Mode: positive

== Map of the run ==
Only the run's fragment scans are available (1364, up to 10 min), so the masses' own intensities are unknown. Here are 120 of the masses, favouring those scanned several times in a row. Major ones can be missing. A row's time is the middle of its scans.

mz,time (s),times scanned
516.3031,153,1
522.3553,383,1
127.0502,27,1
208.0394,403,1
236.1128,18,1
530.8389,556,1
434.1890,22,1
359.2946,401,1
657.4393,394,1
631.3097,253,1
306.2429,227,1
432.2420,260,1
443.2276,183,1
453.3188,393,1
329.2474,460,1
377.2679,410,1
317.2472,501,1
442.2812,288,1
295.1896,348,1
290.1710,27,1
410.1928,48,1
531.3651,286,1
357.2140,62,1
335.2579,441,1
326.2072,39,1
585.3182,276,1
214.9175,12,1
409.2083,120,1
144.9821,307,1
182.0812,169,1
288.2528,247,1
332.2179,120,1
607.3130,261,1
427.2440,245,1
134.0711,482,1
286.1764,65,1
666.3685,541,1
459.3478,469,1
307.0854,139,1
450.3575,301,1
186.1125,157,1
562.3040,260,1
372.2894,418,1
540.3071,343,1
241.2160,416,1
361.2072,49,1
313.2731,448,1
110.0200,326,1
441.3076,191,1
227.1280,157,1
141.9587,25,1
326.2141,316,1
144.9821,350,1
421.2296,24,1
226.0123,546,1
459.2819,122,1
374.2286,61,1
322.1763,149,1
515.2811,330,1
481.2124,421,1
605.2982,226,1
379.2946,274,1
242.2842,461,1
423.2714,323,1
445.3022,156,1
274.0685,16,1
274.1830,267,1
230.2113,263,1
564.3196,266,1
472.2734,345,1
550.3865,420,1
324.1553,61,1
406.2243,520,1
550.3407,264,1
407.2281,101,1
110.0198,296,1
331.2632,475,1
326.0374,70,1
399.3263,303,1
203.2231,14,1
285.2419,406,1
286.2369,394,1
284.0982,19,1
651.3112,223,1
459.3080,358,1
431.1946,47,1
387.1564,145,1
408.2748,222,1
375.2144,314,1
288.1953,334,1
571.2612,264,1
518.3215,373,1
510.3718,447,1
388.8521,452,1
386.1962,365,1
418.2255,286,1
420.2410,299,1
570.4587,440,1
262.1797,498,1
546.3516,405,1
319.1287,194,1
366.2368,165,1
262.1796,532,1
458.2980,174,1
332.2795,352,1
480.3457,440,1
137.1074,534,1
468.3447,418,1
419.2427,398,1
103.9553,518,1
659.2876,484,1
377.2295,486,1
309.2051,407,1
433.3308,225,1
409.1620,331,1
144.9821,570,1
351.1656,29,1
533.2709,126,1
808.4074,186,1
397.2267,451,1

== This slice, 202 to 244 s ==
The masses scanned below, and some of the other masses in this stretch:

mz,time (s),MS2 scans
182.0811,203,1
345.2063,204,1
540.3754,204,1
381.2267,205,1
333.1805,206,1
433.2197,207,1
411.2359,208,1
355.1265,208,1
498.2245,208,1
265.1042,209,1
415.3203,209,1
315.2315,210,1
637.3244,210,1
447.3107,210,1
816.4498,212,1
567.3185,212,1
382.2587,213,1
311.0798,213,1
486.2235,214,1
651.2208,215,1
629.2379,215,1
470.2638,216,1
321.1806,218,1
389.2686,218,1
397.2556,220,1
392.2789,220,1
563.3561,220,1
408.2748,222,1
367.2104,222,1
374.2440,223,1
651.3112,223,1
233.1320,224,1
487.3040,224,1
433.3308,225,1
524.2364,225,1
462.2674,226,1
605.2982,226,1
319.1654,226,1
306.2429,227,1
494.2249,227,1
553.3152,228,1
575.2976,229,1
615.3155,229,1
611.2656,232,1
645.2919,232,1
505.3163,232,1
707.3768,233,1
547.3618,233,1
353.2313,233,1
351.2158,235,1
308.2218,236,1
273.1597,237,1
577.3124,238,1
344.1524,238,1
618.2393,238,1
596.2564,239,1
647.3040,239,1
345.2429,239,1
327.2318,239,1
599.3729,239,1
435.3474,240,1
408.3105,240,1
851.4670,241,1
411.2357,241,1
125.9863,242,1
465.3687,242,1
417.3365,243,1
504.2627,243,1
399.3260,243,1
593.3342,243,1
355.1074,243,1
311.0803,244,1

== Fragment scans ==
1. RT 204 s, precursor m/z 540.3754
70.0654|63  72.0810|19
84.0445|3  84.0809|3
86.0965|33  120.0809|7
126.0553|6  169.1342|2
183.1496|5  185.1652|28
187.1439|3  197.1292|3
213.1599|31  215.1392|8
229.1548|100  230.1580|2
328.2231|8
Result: C27H50N5O6+; most likely C27H49N5O6 as [M+H]+. No structure assigned.
Peak formulas, by exact mass: 328.2231: C16H30N3O4+ | 229.1548: C11H21N2O3+ | 215.1392: C10H19N2O3+ | 213.1599: C11H21N2O2+ | 185.1652: C10H21N2O+ | 183.1496: C10H19N2O+ | 126.0553: C6H8NO2+ | 120.0809: C8H10N+ | 86.0965: C5H12N+ | 72.0810: C4H10N+ | 70.0654: C4H8N+

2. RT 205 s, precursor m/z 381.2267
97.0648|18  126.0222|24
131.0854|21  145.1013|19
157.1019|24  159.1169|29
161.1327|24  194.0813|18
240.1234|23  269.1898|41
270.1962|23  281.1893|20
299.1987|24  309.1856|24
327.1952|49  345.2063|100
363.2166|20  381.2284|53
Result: Neutral losses: H2O to 363.2166, 2 H2O to 345.2063, 3 H2O to 327.1952. Low-mass fragments fit 161.1327 C12H17+, 159.1169 C12H15+, 157.1019 C12H13+, 145.1013 C11H13+, 131.0854 C10H11+, 97.0648 C6H9O+.

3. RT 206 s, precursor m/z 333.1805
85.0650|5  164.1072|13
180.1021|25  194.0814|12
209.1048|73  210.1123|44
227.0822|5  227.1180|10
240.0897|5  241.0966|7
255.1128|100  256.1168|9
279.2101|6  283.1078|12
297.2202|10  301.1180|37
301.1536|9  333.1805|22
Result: Low-mass fragments fit 164.1072 C10H14NO+. Formula candidates: C18H25N2O4+, score 0.34.

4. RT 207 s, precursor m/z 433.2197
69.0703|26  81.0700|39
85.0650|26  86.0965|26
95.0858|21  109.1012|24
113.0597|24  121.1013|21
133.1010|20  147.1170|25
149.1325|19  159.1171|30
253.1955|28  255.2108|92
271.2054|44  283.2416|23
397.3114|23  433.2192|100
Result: Low-mass fragments fit 159.1171 C12H15+, 149.1325 C11H17+, 147.1170 C11H15+, 133.1010 C10H13+, 121.1013 C9H13+, 113.0597 C6H9O2+, 109.1012 C8H13+, 95.0858 C7H11+, 86.0965 C5H12N+, 85.0650 C5H9O+, 81.0700 C6H9+, 69.0703 C5H9+.

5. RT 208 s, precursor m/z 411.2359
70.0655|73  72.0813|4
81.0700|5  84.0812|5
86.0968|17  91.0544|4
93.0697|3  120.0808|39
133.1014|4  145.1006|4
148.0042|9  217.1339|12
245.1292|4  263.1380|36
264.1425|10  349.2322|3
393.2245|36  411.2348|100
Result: Neutral losses: H2O to 393.2245. Low-mass fragments fit 145.1006 C11H13+, 133.1014 C10H13+, 120.0808 C8H10N+, 91.0544 C7H7+, 86.0968 C5H12N+, 84.0812 C5H10N+, 81.0700 C6H9+, 70.0655 C4H8N+.

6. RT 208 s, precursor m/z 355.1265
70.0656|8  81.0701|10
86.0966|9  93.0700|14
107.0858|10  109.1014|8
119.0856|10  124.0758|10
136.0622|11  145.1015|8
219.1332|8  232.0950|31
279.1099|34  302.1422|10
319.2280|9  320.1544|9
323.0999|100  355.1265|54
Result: C17H20N2NaO5+; most likely C17H20N2O5 as [M+Na]+. No structure assigned. This ion alone may not settle the call.
Peak formulas, by exact mass: 355.1265: C17H20N2NaO5+ (precursor) | 323.0999: C16H16N2NaO4+ loss of CH4O | 279.1099: C15H16N2NaO2+ loss of C2H4O3 | 232.0950: C11H15NNaO3+ | 145.1015: C11H13+ | 124.0758: C7H10NO+ | 119.0856: C9H11+ | 109.1014: C8H13+ | 107.0858: C8H11+ | 93.0700: C7H9+ | 86.0966: C5H12N+ | 81.0701: C6H9+ | 70.0656: C4H8N+

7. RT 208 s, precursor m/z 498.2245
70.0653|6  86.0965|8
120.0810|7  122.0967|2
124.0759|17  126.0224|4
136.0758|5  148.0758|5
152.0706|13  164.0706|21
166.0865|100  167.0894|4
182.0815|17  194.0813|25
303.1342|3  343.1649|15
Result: Low-mass fragments fit 152.0706 C8H10NO2+, 124.0759 C7H10NO+, 120.0810 C8H10N+, 86.0965 C5H12N+, 70.0653 C4H8N+.

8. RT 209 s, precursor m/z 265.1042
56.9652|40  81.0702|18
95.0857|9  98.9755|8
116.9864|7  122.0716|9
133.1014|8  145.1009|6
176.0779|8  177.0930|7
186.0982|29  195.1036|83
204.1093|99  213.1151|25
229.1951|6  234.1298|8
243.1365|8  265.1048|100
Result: Ion formula probably C12H18NaO5+. This ion alone may not settle the call. Much of the strong signal is not assigned to this ion.

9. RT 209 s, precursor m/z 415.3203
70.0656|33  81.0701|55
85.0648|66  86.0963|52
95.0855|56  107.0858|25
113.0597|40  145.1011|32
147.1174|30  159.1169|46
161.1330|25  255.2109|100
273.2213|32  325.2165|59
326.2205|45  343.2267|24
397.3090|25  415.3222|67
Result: Neutral losses: H2O to 397.3090. Low-mass fragments fit 161.1330 C12H17+, 159.1169 C12H15+, 147.1174 C11H15+, 145.1011 C11H13+, 113.0597 C6H9O2+, 107.0858 C8H11+, 95.0855 C7H11+, 86.0963 C5H12N+, 85.0648 C5H9O+, 81.0701 C6H9+, 70.0656 C4H8N+.

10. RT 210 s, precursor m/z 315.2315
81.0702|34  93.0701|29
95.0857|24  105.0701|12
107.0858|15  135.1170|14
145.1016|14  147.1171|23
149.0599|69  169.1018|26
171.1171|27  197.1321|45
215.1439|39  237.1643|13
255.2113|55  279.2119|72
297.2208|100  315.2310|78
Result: Ion formula C21H31O2+; adduct and structure open.
Ranked candidates: 17alpha-hydroxypregnenolone, CC(=O)C1(O)CCC2C3CC=C4CC(O)CCC4(C)C3CCC21C as [M+H-H2O]+ (27%) | 16-Dehydropregnenolone, CC(=O)C1=CCC2C3CC=C4CC(O)CCC4(C)C3CCC12C as [M+H]+ (21%) | CC(=O)C1CCC2C3CC=C4CC(O)CCC4(C)C3CC(O)C12C as [M+H-H2O]+ (7%) | CC(=O)C1=CCC2C3C(O)CC4CC(O)CCC4(C)C3CCC12C as [M+H-H2O]+ (6%) | 16alpha-hydroxypregnenolone, CC(=O)C1C(O)CC2C3CC=C4CC(O)CCC4(C)C3CCC21C as [M+H-H2O]+ (5%) | not listed (34%)
Peak formulas, by exact mass: 315.2310: C21H31O2+ (precursor) | 297.2208: C21H29O+ loss of H2O | 279.2119: C21H27+ loss of 2 H2O | 255.2113: C19H27+ loss of C2H4O2 | 237.1643: C18H21+ | 215.1439: C15H19O+ | 197.1321: C15H17+ | 171.1171: C13H15+ | 169.1018: C13H13+ | 149.0599: C9H9O2+ | 147.1171: C11H15+ | 145.1016: C11H13+ | 135.1170: C10H15+ | 107.0858: C8H11+ | 105.0701: C8H9+ | 95.0857: C7H11+ | 93.0701: C7H9+ | 81.0702: C6H9+

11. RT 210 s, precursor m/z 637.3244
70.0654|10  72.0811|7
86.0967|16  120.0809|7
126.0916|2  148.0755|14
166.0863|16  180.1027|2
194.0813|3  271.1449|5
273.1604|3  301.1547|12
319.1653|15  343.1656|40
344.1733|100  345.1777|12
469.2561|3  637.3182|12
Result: Low-mass fragments fit 120.0809 C8H10N+, 86.0967 C5H12N+, 72.0811 C4H10N+, 70.0654 C4H8N+.

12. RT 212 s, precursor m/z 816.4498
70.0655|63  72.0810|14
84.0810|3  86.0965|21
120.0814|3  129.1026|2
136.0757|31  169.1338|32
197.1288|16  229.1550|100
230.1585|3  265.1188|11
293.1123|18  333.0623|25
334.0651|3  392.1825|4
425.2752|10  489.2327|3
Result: C40H62N7O11+; most likely C40H61N7O11 as [M+H]+. No structure assigned.
Peak formulas, by exact mass: 229.1550: C11H21N2O3+ | 197.1288: C10H17N2O2+ | 169.1338: C9H17N2O+ | 136.0757: C8H10NO+ | 86.0965: C5H12N+ | 72.0810: C4H10N+ | 70.0655: C4H8N+

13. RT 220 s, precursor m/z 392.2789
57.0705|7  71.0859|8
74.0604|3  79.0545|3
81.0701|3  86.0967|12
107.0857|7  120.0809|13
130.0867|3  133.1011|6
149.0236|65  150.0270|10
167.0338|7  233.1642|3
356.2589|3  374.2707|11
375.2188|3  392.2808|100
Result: Ion formula C23H38NO4+; adduct and structure open.
Peak formulas, by exact mass: 392.2808: C23H38NO4+ (precursor) | 374.2707: C23H36NO3+ loss of H2O | 356.2589: C23H34NO2+ loss of 2 H2O | 167.0338: C8H7O4+ | 149.0236: C8H5O3+ | 133.1011: C10H13+ | 130.0867: C6H12NO2+ | 120.0809: C8H10N+ | 107.0857: C8H11+ | 86.0967: C5H12N+ | 81.0701: C6H9+ | 74.0604: C3H8NO+ | 71.0859: C5H11+ | 57.0705: C4H9+

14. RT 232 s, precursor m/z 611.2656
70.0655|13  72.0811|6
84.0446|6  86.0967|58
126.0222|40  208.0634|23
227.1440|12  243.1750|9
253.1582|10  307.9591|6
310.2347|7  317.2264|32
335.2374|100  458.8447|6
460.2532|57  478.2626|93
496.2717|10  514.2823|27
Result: C26H47N2O10S2+; most likely C26H43NO10S2 as [M+NH4]+. No structure assigned.
Ranked candidates for C26H43NO10S2 [M+NH4]+: CC(CCC(=O)NCCS(=O)(=O)O)C1CCC2C3C(=O)CC4CC(OS(=O)(=O)O)CCC4(C)C3CC(O)C12C (in silico) (11%) | CC(CCC(=O)NCCS(=O)(=O)O)C1CCC2C3C(O)CC4CC(=O)CCC4(C)C3CC(OS(=O)(=O)O)C12C (in silico) (3%) | not listed (86%)
Peak formulas, by exact mass: 514.2823: C26H44NO7S+ loss of H3NO3S | 243.1750: C17H23O+ | 227.1440: C16H19O+ | 208.0634: C7H14NO4S+ | 126.0222: C2H8NO3S+ | 86.0967: C5H12N+ | 84.0446: C4H6NO+ | 72.0811: C4H10N+ | 70.0655: C4H8N+

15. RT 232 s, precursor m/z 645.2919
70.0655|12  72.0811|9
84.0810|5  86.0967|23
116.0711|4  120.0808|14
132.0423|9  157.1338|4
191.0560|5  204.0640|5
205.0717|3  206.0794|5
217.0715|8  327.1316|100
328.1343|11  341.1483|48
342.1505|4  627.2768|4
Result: Low-mass fragments fit 120.0808 C8H10N+, 86.0967 C5H12N+, 72.0811 C4H10N+, 70.0655 C4H8N+.

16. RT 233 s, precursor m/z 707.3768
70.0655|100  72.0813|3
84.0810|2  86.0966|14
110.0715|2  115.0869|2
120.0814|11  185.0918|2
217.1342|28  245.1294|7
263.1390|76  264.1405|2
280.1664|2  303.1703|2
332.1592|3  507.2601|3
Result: Low-mass fragments fit 120.0814 C8H10N+, 86.0966 C5H12N+, 70.0655 C4H8N+.

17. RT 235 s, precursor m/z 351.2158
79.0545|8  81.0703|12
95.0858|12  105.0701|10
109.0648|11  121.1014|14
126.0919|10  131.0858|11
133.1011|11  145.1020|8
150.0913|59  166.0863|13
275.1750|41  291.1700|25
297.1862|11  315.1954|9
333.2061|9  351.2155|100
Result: C20H31O5+; most likely C20H30O5 as [M+H]+. No structure assigned.

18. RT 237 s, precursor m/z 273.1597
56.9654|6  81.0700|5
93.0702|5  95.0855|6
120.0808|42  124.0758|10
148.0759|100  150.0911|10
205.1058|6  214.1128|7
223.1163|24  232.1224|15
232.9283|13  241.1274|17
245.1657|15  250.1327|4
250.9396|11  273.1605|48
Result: Ion formula probably C16H21N2O2+.
Peak formulas, by exact mass: 273.1605: C16H21N2O2+ (precursor) | 245.1657: C15H21N2O+ loss of CO | 150.0911: C9H12NO+ | 148.0759: C9H10NO+ | 124.0758: C7H10NO+ | 120.0808: C8H10N+ | 95.0855: C7H11+ | 93.0702: C7H9+ | 81.0700: C6H9+

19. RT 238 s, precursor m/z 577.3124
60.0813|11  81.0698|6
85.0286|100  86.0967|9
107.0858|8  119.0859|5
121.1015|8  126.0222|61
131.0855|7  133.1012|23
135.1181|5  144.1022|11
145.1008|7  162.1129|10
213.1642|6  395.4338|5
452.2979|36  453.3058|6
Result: Low-mass fragments fit 162.1129 C7H16NO3+, 145.1008 C11H13+, 144.1022 C7H14NO2+, 133.1012 C10H13+, 131.0855 C10H11+, 121.1015 C9H13+, 119.0859 C9H11+, 107.0858 C8H11+, 86.0967 C5H12N+, 85.0286 C4H5O2+, 81.0698 C6H9+, 60.0813 C3H10N+.

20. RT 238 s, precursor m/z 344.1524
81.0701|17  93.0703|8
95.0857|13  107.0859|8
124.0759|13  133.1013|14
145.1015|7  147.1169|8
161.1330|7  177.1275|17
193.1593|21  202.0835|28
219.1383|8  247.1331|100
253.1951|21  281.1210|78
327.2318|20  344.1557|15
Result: Ion formula probably C16H26NO5S+. This scan alone may not settle the call.
Peak formulas, by exact mass: 344.1557: C16H26NO5S+ (precursor) | 281.1210: C15H21O3S+ loss of CH5NO2 | 247.1331: C15H19O3+ | 219.1383: C14H19O2+ | 193.1593: C13H21O+ | 177.1275: C12H17O+ | 161.1330: C12H17+ | 147.1169: C11H15+ | 145.1015: C11H13+ | 133.1013: C10H13+ | 124.0759: C7H10NO+ | 107.0859: C8H11+ | 95.0857: C7H11+ | 93.0703: C7H9+ | 81.0701: C6H9+

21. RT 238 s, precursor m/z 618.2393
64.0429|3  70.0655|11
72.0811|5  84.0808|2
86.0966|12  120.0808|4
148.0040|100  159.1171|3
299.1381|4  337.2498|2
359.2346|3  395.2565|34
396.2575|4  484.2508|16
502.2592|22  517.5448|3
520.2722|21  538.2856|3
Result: [M+Na]+ of C26H45NO10S2; a weak lead is 3-Sulfocholyltaurine, CC(CCC(=O)NCCS(=O)(=O)O)C1CCC2C3C(O)CC4CC(OS(=O)(=O)O)CCC4(C)C3CC(O)C12C or something close to it.
Ranked candidates for C26H45NO10S2 [M+Na]+: 3-Sulfocholyltaurine, CC(CCC(=O)NCCS(=O)(=O)O)C1CCC2C3C(O)CC4CC(OS(=O)(=O)O)CCC4(C)C3CC(O)C12C (14%) | CC(CCC(=O)NCCS(=O)(=O)O)C1CCC2C3C(OS(=O)(=O)O)CC4CC(O)CCC4(C)C3CC(O)C12C (9%) | CC(CCC(=O)NCCS(=O)(=O)O)C1CCC2C3C(OS(=O)(=O)O)C(O)C4CC(O)CCC4(C)C3CCC12C (7%) | not listed (70%)
Peak formulas, by exact mass: 520.2722: C26H43NNaO6S+ loss of H2O4S | 86.0966: C5H12N+ | 72.0811: C4H10N+ | 70.0655: C4H8N+

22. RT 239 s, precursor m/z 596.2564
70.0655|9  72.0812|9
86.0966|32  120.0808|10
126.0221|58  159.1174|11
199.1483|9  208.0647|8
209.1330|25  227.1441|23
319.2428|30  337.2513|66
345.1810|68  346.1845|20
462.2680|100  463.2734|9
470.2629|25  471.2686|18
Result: Comes out with scan 21, and together they fit one molecule, C26H45NO10S2, as [M+Na]+ there and [M+H]+ here. [M+H]+ of C26H45NO10S2; a weak lead is 3-Sulfocholyltaurine, CC(CCC(=O)NCCS(=O)(=O)O)C1CCC2C3C(O)CC4CC(OS(=O)(=O)O)CCC4(C)C3CC(O)C12C or something close to it.
Peak formulas, by exact mass: 462.2680: C22H40NO9+ | 319.2428: C24H31+ | 227.1441: C16H19O+ | 209.1330: C16H17+ | 208.0647: C7H14NO4S+ | 199.1483: C15H19+ | 159.1174: C12H15+ | 126.0221: C2H8NO3S+ | 120.0808: C8H10N+ | 86.0966: C5H12N+ | 72.0812: C4H10N+ | 70.0655: C4H8N+

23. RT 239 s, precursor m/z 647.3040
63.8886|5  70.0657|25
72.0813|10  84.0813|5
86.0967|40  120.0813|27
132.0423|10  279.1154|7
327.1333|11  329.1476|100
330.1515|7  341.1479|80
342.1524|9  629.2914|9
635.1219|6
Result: Ion formula probably C33H44N4NaO8+. This ion alone may not settle the call.
Peak formulas, by exact mass: 341.1479: C17H22N2NaO4+ | 329.1476: C16H22N2NaO4+ | 327.1333: C18H19N2O4+ | 132.0423: C6H7NNaO+ | 120.0813: C8H10N+ | 86.0967: C5H12N+ | 84.0813: C5H10N+ | 72.0813: C4H10N+ | 70.0657: C4H8N+

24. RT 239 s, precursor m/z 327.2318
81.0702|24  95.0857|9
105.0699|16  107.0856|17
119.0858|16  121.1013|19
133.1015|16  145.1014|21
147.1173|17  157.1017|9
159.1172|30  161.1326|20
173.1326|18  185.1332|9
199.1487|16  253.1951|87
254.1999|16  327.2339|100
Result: Ion formula C22H31O2+; adduct and structure open.
Peak formulas, by exact mass: 327.2339: C22H31O2+ (precursor) | 253.1951: C19H25+ loss of C3H6O2 | 199.1487: C15H19+ | 185.1332: C14H17+ | 173.1326: C13H17+ | 161.1326: C12H17+ | 159.1172: C12H15+ | 157.1017: C12H13+ | 147.1173: C11H15+ | 145.1014: C11H13+ | 133.1015: C10H13+ | 121.1013: C9H13+ | 119.0858: C9H11+ | 107.0856: C8H11+ | 105.0699: C8H9+ | 95.0857: C7H11+ | 81.0702: C6H9+

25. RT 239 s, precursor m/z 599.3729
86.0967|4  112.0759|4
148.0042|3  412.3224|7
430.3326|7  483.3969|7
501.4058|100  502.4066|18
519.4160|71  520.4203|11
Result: C31H55N2O7S+; most likely C31H54N2O7S as [M+H]+. No structure assigned.
Peak formulas, by exact mass: 519.4160: C31H55N2O4+ loss of SO3 | 501.4058: C31H53N2O3+ loss of H2O4S | 483.3969: C28H55N2O2S+ | 430.3326: C27H44NO3+ | 412.3224: C27H42NO2+ | 112.0759: C6H10NO+

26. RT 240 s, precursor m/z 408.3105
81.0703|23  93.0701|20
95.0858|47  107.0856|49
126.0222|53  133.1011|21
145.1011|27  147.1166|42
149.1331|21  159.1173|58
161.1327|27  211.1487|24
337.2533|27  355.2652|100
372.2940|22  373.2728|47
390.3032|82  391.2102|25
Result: Neutral losses: H2O + NH3 to 373.2728. Low-mass fragments fit 161.1327 C12H17+, 159.1173 C12H15+, 149.1331 C11H17+, 147.1166 C11H15+, 145.1011 C11H13+, 133.1011 C10H13+, 107.0856 C8H11+, 95.0858 C7H11+, 93.0701 C7H9+, 81.0703 C6H9+.

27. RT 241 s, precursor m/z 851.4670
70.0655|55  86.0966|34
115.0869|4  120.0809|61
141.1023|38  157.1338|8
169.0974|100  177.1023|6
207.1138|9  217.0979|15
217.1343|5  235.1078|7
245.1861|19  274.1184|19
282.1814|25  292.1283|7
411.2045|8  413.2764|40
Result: Ion formula C43H63N8O10+; adduct and structure open.
Peak formulas, by exact mass: 282.1814: C14H24N3O3+ | 274.1184: C14H16N3O3+ | 245.1861: C12H25N2O3+ | 235.1078: C12H15N2O3+ | 217.1343: C13H17N2O+ | 217.0979: C12H13N2O2+ | 207.1138: C11H15N2O2+ | 177.1023: C10H13N2O+ | 169.0974: C8H13N2O2+ | 157.1338: C8H17N2O+ | 141.1023: C7H13N2O+ | 120.0809: C8H10N+ | 115.0869: C5H11N2O+ | 86.0966: C5H12N+ | 70.0655: C4H8N+

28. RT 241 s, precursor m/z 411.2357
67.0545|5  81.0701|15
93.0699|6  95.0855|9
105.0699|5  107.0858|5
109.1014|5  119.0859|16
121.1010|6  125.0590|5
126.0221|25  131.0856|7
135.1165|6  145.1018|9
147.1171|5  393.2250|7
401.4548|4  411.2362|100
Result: Neutral losses: H2O to 393.2250. Low-mass fragments fit 147.1171 C11H15+, 145.1018 C11H13+, 135.1165 C10H15+, 131.0856 C10H11+, 121.1010 C9H13+, 119.0859 C9H11+, 109.1014 C8H13+, 107.0858 C8H11+, 105.0699 C8H9+, 95.0855 C7H11+, 93.0699 C7H9+, 81.0701 C6H9+, 67.0545 C5H7+.

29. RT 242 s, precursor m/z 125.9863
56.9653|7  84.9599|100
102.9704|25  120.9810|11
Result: Probably not a sample metabolite as such: calcium adduct ion, CaC3H4NO2+.

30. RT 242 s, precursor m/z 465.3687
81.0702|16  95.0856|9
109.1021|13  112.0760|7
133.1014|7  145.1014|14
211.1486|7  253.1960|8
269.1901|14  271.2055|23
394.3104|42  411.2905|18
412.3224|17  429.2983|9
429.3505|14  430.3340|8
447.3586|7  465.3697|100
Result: Ion formula probably C27H49N2O4+.
Ranked candidates: 1,3-diaminopropane-CA, CC(CCC(=O)NCCCN)C1CCC2C3C(O)CC4CC(O)CCC4(C)C3CC(O)C12C as [M+H]+ (20%) | C=CCNC(=O)CCC(C)C1CCC2C3C(O)CC4CC(O)CCC4(C)C3CC(O)C12C as [M+NH4]+ (7%) | not listed (73%)
Peak formulas, by exact mass: 465.3697: C27H49N2O4+ (precursor) | 447.3586: C27H47N2O3+ loss of H2O | 412.3224: C27H42NO2+ loss of 2 H2O + NH3 | 394.3104: C27H40NO+ | 253.1960: C19H25+ | 211.1486: C16H19+ | 145.1014: C11H13+ | 133.1014: C10H13+ | 112.0760: C6H10NO+ | 109.1021: C8H13+ | 95.0856: C7H11+ | 81.0702: C6H9+

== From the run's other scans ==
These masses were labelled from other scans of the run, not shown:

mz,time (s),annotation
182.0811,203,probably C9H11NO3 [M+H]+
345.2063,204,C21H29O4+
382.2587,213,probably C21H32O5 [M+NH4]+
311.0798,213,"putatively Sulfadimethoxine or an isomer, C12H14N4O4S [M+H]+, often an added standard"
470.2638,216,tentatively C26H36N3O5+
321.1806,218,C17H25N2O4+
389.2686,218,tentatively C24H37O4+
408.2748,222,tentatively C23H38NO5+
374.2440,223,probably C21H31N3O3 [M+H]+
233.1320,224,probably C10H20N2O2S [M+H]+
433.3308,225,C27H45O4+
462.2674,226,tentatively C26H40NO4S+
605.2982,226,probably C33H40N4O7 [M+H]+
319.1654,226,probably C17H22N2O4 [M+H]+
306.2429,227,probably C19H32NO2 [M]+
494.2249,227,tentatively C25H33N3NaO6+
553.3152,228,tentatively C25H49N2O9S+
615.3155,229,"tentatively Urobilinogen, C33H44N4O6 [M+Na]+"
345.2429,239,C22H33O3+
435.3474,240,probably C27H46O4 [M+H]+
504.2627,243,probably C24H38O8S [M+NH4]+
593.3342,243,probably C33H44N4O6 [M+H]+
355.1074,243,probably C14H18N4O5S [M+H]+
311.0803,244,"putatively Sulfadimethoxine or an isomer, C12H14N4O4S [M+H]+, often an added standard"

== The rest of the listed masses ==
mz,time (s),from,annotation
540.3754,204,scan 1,probably C27H49N5O6 [M+H]+
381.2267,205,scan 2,unknown
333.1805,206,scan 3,unknown
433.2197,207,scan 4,unknown
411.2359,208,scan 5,unknown
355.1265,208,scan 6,probably C17H20N2O5 [M+Na]+
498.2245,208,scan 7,unknown
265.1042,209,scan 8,tentatively C12H18NaO5+ (the spectrum may be mixed)
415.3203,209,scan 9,unknown
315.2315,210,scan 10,C21H31O2+
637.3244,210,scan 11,unknown
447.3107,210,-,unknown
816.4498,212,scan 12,probably C40H61N7O11 [M+H]+
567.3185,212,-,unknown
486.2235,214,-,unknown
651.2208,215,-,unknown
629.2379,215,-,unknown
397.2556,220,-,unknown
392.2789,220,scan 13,C23H38NO4+
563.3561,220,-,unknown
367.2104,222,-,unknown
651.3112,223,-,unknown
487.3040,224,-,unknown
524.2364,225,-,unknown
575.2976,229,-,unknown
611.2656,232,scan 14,probably C26H43NO10S2 [M+NH4]+
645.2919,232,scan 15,unknown
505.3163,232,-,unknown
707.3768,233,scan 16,unknown
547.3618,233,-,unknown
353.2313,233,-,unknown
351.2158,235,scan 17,probably C20H30O5 [M+H]+
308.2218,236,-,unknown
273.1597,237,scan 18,tentatively C16H21N2O2+
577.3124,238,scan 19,unknown
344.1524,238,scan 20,tentatively C16H26NO5S+
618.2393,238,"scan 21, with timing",probably [M+Na]+ of the molecule that gives 596.2564 (tentatively 3-Sulfocholyltaurine or an isomer)
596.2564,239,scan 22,"tentatively 3-Sulfocholyltaurine or an isomer, C26H45NO10S2 [M+H]+"
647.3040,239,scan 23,tentatively C33H44N4NaO8+
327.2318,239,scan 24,C22H31O2+
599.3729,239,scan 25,probably C31H54N2O7S [M+H]+
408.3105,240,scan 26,unknown
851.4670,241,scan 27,C43H63N8O10+
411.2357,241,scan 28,unknown
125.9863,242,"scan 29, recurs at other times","probably a calcium adduct ion (perhaps background, or a peak's tail)"
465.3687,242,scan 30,tentatively C27H49N2O4+
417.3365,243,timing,probably [M+H-H2O]+ of the molecule that gives 435.3474 (C27H46O4)
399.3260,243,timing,probably [M+H-2H2O]+ of the molecule that gives 435.3474 (C27H46O4)

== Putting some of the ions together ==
- At 239 s, 2 masses probably come from one molecule, tentatively 3-Sulfocholyltaurine or an isomer (C26H45NO10S2): 596.2564 [M+H]+ and 618.2393 [M+Na]+.
- At 240 s, 3 masses probably come from one molecule, C27H46O4: 435.3474 [M+H]+, 417.3365 [M+H-H2O]+ and 399.3260 [M+H-2H2O]+.